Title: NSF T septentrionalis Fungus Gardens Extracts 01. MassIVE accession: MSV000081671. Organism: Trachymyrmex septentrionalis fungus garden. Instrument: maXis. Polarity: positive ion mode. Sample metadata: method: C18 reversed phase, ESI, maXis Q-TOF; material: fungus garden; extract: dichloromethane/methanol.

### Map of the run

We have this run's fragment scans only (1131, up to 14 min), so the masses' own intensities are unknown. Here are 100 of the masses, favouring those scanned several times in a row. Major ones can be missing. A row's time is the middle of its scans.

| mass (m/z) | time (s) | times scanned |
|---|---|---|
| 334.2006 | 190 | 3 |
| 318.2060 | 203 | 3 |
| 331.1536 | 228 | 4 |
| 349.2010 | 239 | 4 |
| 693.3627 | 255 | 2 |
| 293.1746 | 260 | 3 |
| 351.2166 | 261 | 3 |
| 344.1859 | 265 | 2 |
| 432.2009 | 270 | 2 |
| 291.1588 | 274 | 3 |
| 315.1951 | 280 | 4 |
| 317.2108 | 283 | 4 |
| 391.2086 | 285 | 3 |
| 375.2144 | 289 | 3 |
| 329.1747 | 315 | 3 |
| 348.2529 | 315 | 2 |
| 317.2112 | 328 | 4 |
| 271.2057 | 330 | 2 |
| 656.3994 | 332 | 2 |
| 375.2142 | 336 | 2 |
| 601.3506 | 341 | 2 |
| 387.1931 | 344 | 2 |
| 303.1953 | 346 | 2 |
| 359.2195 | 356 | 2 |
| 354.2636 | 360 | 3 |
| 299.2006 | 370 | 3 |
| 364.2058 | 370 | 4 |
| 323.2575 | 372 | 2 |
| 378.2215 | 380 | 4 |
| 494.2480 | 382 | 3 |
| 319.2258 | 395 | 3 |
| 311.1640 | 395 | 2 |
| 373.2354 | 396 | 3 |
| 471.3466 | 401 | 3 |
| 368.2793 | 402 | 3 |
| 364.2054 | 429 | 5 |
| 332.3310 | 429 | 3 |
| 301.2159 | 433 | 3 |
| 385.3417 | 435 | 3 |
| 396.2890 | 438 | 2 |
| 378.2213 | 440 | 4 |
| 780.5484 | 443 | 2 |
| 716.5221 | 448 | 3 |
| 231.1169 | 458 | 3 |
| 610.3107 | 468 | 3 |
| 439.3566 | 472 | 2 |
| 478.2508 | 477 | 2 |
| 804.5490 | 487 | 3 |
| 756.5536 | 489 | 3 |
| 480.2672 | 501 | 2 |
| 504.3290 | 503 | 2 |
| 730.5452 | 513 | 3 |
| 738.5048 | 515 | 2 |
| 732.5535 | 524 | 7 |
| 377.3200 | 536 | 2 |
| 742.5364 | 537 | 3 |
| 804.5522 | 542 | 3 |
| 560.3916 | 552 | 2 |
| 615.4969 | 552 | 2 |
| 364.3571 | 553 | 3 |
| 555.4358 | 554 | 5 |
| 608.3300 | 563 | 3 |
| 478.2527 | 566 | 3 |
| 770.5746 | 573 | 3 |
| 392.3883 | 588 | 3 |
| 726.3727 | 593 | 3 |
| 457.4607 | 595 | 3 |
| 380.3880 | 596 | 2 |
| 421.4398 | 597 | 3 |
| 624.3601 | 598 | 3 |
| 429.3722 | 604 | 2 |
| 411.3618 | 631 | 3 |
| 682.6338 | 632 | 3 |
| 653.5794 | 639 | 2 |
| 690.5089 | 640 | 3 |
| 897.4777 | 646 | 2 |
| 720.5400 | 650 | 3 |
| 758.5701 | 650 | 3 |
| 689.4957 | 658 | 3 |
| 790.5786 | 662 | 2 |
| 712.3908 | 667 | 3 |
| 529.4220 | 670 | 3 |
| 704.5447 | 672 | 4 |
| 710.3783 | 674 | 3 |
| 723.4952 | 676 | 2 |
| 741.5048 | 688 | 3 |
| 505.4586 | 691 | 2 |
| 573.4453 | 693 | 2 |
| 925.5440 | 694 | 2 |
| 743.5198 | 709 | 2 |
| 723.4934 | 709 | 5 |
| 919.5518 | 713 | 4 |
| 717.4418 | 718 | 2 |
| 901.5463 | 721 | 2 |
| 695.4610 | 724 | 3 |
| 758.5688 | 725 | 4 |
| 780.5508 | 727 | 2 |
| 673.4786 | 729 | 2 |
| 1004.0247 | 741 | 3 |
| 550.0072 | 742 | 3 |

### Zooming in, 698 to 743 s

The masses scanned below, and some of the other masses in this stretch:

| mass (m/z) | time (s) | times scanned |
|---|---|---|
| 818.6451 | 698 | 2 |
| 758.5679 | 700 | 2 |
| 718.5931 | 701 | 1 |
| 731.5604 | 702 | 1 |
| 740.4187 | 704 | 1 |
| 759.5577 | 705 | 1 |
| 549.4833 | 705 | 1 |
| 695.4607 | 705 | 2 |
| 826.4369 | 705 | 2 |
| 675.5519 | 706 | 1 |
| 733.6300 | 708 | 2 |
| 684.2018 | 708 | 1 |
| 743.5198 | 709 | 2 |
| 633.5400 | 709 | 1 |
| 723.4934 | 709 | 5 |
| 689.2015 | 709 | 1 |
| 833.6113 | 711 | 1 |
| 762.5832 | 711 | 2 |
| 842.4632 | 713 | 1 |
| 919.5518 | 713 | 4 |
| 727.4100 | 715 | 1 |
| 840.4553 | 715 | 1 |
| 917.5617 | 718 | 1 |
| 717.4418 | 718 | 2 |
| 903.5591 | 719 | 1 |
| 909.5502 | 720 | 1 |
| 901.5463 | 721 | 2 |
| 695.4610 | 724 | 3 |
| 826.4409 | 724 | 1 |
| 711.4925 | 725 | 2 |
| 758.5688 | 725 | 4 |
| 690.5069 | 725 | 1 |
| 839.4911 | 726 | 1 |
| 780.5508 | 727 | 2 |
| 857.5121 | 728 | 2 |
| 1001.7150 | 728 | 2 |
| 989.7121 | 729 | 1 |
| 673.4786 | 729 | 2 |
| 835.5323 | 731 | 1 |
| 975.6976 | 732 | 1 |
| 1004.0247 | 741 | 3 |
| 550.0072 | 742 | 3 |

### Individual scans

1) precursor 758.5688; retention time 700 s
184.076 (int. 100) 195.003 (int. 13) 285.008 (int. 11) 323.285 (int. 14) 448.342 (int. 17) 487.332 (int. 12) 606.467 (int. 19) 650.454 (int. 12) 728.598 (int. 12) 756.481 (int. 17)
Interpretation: Likely formula C42H80NO8P ([M+H]+, ion C42H81NO8P+). (p = 0.93). Class: Glycerophospholipids.
Assigned peaks:
448.342 C27H46NO4+
184.076 C12H10NO+

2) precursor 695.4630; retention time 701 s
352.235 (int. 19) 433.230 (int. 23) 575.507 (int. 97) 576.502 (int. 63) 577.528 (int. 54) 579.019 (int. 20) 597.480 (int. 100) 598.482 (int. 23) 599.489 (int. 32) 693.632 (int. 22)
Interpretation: Tentative composition C37H69NaO8P+. A better scan would help confirm this.

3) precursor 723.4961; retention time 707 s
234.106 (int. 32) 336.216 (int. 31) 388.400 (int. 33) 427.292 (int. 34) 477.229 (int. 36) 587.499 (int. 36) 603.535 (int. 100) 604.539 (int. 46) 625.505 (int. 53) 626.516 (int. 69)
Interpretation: Tentative composition C39H73NaO8P+. A better scan would help confirm this.

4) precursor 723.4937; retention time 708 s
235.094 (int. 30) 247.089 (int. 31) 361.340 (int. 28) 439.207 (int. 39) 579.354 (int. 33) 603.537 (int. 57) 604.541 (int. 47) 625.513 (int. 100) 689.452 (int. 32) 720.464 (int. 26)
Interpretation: Likely formula C39H73O8P ([M+Na]+, ion C39H73NaO8P+).

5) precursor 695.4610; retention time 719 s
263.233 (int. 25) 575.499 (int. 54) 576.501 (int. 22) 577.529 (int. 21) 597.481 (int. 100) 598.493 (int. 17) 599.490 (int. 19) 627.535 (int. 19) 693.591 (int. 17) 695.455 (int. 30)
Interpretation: Composition C37H69NaO8P+; not identified further.

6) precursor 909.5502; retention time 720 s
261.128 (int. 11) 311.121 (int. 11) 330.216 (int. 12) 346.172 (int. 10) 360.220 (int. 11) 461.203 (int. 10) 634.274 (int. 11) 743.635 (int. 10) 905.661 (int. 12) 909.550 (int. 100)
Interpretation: Tentative composition C55H74N4NaO6+. This ion alone may not settle the call. (p = 0.71).
Assigned peaks:
909.550 C55H74N4NaO6+ precursor
634.274 C35H39N4NaO6+•
360.220 C24H28N2O+•
346.172 C27H22+•
311.121 C12H20N2NaO6+
261.128 C19H17O+

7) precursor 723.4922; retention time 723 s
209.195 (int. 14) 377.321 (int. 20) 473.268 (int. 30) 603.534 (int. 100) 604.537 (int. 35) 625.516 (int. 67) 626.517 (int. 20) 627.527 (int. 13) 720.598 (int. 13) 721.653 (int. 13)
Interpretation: Likely formula C39H73O8P ([M+Na]+, ion C39H73NaO8P+). (p = 0.81). Class: Glycerophospholipids.
Assigned peaks:
625.516 C39H70NaO4+ loss of H3PO4
603.534 C37H72NaO4+ loss of C2HO4P
473.268 C24H42O7P+
377.321 C28H41+

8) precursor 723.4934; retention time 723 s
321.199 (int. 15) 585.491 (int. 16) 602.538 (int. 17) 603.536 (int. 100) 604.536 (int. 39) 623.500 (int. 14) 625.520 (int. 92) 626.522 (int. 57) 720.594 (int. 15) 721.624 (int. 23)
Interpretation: Tentative composition C39H73NaO8P+.

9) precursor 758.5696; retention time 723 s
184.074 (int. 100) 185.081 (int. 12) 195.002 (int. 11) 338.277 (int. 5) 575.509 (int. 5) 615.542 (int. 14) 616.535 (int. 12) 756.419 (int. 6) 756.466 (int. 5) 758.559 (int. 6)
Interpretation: [M+H]+ of PC 34:2, C42H80NO8P (rule-based lipid annotation).
Assigned peaks:
185.081 C9H13O4+
184.074 C5H15NO4P+

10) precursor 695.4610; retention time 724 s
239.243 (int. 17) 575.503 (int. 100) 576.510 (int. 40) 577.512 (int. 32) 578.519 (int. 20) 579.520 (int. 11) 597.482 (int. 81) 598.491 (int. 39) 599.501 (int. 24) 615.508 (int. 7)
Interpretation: Likely formula C37H69O8P ([M+Na]+, ion C37H69NaO8P+). (p = 0.98). Class: Glycerophospholipids.
Assigned peaks:
599.501 C37H68NaO4+ loss of HO4P
598.491 C37H67NaO4+•
597.482 C37H66NaO4+ loss of H3PO4
575.503 C35H68NaO4+ loss of C2HO4P

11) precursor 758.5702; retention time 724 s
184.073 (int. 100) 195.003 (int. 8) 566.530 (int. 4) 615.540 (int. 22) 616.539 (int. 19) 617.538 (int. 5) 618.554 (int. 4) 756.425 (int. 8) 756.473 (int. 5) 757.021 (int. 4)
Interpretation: Lipid: PC 34:2 (C42H80NO8P, [M+H]+).
Assigned peaks:
566.530 C39H68NO+
184.073 C5H15NO4P+

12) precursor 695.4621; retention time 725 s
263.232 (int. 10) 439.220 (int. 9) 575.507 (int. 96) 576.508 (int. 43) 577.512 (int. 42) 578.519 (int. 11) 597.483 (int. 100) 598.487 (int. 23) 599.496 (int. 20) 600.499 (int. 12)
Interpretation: Likely the lipid PA 34:2 (C37H69O8P, [M+Na]+).

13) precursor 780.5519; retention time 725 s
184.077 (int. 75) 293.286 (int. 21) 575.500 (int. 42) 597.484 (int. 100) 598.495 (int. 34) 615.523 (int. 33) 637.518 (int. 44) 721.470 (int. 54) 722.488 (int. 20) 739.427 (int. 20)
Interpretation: Elutes with scan 9, and the two masses fit one molecule, C42H80NO8P, as [M+H]+ there and [M+Na]+ here. [M+Na]+ of PC 34:2, C42H80NO8P. This ion alone may not settle the call. (p = 0.93).
Assigned peaks:
722.488 C39H72NaO8P+•
575.500 C35H68NaO4+

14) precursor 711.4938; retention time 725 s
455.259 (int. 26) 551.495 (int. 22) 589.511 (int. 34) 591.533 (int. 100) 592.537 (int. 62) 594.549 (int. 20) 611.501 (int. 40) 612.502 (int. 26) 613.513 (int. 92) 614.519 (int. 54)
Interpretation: Likely formula C38H73O8P ([M+Na]+, ion C38H73NaO8P+).

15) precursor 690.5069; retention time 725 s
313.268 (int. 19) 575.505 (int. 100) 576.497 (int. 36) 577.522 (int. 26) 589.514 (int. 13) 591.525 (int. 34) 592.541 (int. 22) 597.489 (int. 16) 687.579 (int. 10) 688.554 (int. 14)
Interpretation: Elutes with scan 12, and together they fit one molecule, C37H69O8P, as [M+Na]+ there and [M+NH4]+ here. The ion is then C37H73NO8P+.
Assigned peaks:
576.497 C36H66NO4+

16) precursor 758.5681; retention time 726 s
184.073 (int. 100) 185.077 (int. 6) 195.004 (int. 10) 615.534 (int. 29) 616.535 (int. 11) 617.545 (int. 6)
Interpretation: Composition C42H81NO8P+; not identified further. (p = 0.97). Class: Glycerophospholipids.
Assigned peaks:
615.534 C40H71O4+
184.073 C5H15NO4P+

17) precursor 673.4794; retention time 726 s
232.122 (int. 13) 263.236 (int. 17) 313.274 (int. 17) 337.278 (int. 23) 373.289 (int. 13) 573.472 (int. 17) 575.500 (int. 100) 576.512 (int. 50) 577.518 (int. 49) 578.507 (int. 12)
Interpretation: Composition C37H70O8P+; not identified further.

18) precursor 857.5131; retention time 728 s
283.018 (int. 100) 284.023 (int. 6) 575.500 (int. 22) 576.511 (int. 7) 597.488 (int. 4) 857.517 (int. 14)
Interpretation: Likely formula C43H79O13P ([M+Na]+, ion C43H79NaO13P+). (p = 0.98). Class: Glycerophospholipids.
Assigned peaks:
857.517 C43H79NaO13P+ precursor
575.500 C35H68NaO4+
283.018 C6H13NaO9P+

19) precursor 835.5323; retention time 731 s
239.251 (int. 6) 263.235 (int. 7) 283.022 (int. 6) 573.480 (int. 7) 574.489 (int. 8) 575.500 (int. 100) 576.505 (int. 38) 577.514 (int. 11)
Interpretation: Comes out with scan 18, and the two masses fit one molecule, C43H79O13P, as [M+Na]+ there and [M+H]+ here. Likely the lipid PI 34:2 (C43H79O13P, [M+H]+). (p = 0.75).
Assigned peaks:
575.500 C37H67O4+
283.022 C8H12O9P+

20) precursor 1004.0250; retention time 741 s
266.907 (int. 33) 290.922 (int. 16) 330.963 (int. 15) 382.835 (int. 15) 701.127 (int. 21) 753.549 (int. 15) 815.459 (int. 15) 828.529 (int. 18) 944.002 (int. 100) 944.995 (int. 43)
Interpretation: Mass differences fit C2H4O2 to 944.002.

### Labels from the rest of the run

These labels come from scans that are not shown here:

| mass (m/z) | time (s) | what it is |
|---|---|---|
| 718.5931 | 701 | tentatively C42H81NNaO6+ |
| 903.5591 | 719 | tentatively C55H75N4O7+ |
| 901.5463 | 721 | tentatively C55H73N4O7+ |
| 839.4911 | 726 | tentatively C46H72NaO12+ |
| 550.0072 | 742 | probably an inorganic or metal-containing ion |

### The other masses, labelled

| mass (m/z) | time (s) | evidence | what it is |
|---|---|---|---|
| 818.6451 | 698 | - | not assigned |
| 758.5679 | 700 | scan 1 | probably C42H80NO8P [M+H]+ |
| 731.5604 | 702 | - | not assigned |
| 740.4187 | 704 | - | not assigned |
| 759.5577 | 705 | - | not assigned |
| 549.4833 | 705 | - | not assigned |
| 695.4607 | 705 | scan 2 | tentatively C37H69NaO8P+ |
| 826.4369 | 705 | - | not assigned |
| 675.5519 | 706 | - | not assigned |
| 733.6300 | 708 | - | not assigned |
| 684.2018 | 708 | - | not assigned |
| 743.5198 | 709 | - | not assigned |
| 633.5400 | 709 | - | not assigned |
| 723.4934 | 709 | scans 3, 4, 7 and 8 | probably C39H73O8P [M+Na]+ |
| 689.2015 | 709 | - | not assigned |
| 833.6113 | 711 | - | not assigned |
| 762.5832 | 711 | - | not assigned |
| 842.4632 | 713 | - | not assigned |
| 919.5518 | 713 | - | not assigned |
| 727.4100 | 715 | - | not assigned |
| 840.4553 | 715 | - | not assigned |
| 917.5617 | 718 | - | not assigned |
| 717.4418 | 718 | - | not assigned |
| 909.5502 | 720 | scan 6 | tentatively C55H74N4NaO6+ |
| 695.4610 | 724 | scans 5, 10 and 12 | likely PA 34:2, C37H69O8P [M+Na]+ |
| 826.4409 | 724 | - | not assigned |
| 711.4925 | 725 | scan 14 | probably C38H73O8P [M+Na]+ |
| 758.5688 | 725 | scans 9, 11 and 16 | PC 34:2, C42H80NO8P [M+H]+ |
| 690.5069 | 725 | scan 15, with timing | probably [M+NH4]+ of the molecule that gives 695.4610 (likely PA 34:2) |
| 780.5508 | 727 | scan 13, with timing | probably [M+Na]+ of the molecule that gives 758.5688 (PC 34:2) |
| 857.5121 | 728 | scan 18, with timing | probably [M+Na]+ of the molecule that gives 835.5323 (likely PI 34:2) |
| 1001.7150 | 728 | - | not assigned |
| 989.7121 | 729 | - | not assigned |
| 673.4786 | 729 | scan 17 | probably C37H70O8P+ |
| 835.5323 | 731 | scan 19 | likely PI 34:2, C43H79O13P [M+H]+ |
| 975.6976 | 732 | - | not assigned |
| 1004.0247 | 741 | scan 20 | not assigned |

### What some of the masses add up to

- At 724 s, 2 masses probably come from one molecule, likely PA 34:2 (C37H69O8P): 695.4610 [M+Na]+ and 690.5069 [M+NH4]+.
- At 725 s, 2 masses probably come from one molecule, PC 34:2 (C42H80NO8P): 758.5688 [M+H]+ and 780.5508 [M+Na]+.
- At 731 s, 2 masses probably come from one molecule, likely PI 34:2 (C43H79O13P): 835.5323 [M+H]+ and 857.5121 [M+Na]+.